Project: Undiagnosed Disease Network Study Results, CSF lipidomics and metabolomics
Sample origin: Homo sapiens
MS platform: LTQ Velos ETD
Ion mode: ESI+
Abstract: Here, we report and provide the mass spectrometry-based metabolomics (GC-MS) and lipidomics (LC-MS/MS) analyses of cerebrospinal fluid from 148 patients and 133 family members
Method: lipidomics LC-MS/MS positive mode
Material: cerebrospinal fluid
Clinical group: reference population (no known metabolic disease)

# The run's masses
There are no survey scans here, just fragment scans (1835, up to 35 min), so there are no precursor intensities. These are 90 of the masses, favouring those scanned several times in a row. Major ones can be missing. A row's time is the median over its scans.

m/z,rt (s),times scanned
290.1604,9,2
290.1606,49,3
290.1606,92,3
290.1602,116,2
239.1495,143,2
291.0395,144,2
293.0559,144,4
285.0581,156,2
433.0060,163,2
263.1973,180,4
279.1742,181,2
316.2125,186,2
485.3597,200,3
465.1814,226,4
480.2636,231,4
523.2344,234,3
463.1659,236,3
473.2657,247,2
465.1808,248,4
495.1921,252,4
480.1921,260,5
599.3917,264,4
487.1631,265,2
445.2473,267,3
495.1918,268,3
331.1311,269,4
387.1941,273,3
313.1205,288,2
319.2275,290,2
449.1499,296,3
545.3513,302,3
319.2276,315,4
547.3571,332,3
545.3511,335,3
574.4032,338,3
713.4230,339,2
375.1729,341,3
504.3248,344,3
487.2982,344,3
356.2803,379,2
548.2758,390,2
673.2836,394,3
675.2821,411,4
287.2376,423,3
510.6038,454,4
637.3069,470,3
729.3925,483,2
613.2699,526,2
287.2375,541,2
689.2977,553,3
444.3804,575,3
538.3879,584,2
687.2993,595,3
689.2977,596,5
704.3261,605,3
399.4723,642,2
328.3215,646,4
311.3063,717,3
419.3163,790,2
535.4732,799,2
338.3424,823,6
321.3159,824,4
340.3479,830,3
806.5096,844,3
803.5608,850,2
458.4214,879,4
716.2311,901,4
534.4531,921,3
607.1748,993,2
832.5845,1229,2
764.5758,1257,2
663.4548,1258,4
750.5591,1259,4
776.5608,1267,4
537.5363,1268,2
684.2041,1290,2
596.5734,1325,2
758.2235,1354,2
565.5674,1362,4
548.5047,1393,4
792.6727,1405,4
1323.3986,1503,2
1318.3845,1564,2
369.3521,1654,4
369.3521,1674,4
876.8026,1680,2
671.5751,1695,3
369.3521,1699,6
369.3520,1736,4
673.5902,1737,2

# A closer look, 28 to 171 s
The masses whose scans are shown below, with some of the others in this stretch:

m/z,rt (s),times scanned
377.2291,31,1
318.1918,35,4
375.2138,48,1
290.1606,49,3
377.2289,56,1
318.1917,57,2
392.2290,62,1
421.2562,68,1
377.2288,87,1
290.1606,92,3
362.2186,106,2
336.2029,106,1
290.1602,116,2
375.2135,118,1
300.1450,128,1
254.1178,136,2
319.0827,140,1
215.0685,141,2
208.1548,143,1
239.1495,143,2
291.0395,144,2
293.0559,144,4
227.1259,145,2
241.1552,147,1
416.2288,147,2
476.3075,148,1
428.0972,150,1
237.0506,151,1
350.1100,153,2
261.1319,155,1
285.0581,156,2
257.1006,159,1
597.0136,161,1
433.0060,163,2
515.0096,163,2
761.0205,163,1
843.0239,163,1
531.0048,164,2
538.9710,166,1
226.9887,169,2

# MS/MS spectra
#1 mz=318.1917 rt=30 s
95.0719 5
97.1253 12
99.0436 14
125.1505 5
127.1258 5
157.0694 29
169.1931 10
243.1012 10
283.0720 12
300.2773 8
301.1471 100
Ion formula C15H28NO6+; adduct and structure open. This scan alone may not settle the call. Much of the strong signal is not assigned to this ion.

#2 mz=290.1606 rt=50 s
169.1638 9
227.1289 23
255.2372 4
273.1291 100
Ion formula C13H24NO6+; adduct and structure open. This scan alone may not settle the call. Much of the strong signal is not assigned to this ion.

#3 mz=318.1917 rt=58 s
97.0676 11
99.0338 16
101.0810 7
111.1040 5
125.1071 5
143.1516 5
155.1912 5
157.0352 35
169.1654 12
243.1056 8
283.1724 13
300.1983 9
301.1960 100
Ion formula C15H28NO6+; adduct and structure open. This scan alone may not settle the call. Much of the strong signal is not assigned to this ion.

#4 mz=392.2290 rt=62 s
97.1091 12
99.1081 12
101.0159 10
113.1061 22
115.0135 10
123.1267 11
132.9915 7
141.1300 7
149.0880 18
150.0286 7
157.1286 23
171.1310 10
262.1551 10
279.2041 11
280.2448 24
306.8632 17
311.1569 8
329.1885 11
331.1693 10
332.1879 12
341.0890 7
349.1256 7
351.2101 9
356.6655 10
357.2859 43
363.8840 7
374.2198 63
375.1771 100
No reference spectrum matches. No confident formula. Mass differences fit H2O to 374.2198. Small ions: 113.1061 C6H13N2+.

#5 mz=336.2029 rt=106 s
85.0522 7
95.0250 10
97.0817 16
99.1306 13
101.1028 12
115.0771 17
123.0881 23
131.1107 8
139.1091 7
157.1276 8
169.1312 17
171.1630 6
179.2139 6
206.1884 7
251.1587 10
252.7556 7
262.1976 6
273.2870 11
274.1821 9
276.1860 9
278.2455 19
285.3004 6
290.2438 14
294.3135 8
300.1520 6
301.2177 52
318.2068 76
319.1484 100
Tentative composition C15H30NO7+. This ion alone may not settle the call. Much of the strong signal is not assigned to this ion.

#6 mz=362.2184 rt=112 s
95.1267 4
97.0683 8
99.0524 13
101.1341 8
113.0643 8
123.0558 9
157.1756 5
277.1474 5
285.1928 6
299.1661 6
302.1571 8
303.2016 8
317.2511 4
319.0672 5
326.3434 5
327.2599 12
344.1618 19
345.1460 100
Ion formula C17H32NO7+; adduct and structure open. This scan alone may not settle the call. Much of the strong signal is not assigned to this ion.

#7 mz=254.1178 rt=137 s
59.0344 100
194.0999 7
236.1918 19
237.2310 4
Tentative composition C16H16NO2+. This scan alone may not settle the call. Much of the strong signal is not assigned to this ion.

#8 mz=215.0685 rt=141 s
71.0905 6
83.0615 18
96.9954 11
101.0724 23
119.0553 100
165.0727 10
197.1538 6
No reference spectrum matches. No confident formula. Small ions: 101.0724 C4H9N2O+, 83.0615 C4H7N2+.

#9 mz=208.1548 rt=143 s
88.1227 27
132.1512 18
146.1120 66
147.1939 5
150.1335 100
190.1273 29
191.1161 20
Ion formula C9H22NO4+; adduct and structure open. This scan alone may not settle the call.

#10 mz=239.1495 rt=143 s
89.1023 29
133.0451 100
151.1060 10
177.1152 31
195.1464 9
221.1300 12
Ion formula C10H23O6+; adduct and structure open. This scan alone may not settle the call. Much of the strong signal is not assigned to this ion.

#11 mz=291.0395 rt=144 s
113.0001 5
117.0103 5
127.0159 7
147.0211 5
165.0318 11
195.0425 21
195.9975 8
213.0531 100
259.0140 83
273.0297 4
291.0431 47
Likely metal adduct ion. Confidence 0.50.

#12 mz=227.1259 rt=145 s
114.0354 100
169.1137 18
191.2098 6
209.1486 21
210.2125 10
Tentative composition C8H15N6O2+. This ion alone may not settle the call. Much of the strong signal is not assigned to this ion.

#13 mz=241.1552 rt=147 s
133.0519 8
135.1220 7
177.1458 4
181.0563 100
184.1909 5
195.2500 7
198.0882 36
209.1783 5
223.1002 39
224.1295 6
Tentative composition C12H21N2O3+. This scan alone may not settle the call.

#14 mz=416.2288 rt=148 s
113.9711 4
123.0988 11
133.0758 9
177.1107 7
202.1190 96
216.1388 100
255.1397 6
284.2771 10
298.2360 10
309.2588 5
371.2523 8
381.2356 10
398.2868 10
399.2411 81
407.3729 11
C20H34NO8+; most likely C20H33NO8 as [M+H]+. No structure assigned. This scan alone may not settle the call. Confidence 0.92.
Peaks:
m/z 298.2360 C17H32NO3+
m/z 255.1397 C17H19O2+
m/z 216.1388 C14H18NO+
m/z 177.1107 C8H17O4+
Candidates for C20H33NO8 [M+H]+, with the chance of each:
COC(=O)CCC(=O)OCCN1C(C)(C)CC(OC(=O)CCC(=O)O)CC1(C)C (in silico) (16%)
not listed (84%)

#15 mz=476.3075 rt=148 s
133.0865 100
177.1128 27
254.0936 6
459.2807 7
[M+NH4]+ of C20H42O11, probably decaethylene glycol, OCCOCCOCCOCCOCCOCCOCCOCCOCCOCCO. Confidence 0.85. Class: Organooxygen compounds.
Peaks:
m/z 459.2807 C20H43O11+ (loss of NH3)
m/z 177.1128 C8H17O4+ (*CCOCCOCCOCCO)
m/z 133.0865 C6H13O3+ (*CCOCCOCCO)
Candidates for C20H42O11 [M+NH4]+, with the chance of each:
decaethylene glycol, OCCOCCOCCOCCOCCOCCOCCOCCOCCOCCO (85%)
not listed (15%)

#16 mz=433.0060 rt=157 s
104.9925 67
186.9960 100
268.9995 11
Likely salt cluster ion: C10H15O10Na6+. Confidence 0.87.

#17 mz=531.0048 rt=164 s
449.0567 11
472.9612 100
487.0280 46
Likely inorganic or metal-containing ion. This scan alone may not settle the call. Confidence 0.78.

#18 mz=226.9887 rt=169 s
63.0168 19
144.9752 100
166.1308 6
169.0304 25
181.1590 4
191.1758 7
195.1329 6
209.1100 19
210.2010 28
Likely salt cluster ion: C4H7O5Na4+. This scan alone may not settle the call. Confidence 0.95.

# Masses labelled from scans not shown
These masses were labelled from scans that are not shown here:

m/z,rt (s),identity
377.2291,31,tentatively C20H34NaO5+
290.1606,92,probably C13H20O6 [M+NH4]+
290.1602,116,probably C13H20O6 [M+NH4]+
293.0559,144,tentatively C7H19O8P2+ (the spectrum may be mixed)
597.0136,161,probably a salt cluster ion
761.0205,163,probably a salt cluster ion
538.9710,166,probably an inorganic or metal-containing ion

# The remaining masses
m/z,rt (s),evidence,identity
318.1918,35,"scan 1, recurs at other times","probably C15H28NO6+ (the spectrum may be mixed) (perhaps background, or a peak's tail)"
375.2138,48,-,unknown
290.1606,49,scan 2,probably C13H24NO6+ (the spectrum may be mixed)
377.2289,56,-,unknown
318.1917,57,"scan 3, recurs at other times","probably C15H28NO6+ (the spectrum may be mixed) (perhaps background, or a peak's tail)"
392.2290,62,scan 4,unknown
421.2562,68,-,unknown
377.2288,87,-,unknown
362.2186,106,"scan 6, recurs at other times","probably C17H32NO7+ (the spectrum may be mixed) (perhaps background, or a peak's tail)"
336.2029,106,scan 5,tentatively C15H30NO7+ (the spectrum may be mixed)
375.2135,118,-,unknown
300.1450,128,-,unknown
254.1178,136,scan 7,tentatively C16H16NO2+ (the spectrum may be mixed)
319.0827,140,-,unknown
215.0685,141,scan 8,unknown
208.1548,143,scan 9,probably C9H22NO4+
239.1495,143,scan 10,probably C10H23O6+ (the spectrum may be mixed)
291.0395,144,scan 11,probably a metal adduct ion
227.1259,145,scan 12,tentatively C8H15N6O2+ (the spectrum may be mixed)
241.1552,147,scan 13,tentatively C12H21N2O3+
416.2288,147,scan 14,probably C20H33NO8 [M+H]+
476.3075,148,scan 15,"likely decaethylene glycol, C20H42O11 [M+NH4]+, usually a lab contaminant"
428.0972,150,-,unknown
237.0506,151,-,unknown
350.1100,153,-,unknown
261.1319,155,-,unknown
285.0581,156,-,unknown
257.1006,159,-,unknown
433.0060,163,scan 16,probably a salt cluster ion
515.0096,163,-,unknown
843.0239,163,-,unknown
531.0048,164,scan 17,probably an inorganic or metal-containing ion
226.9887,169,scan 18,probably a salt cluster ion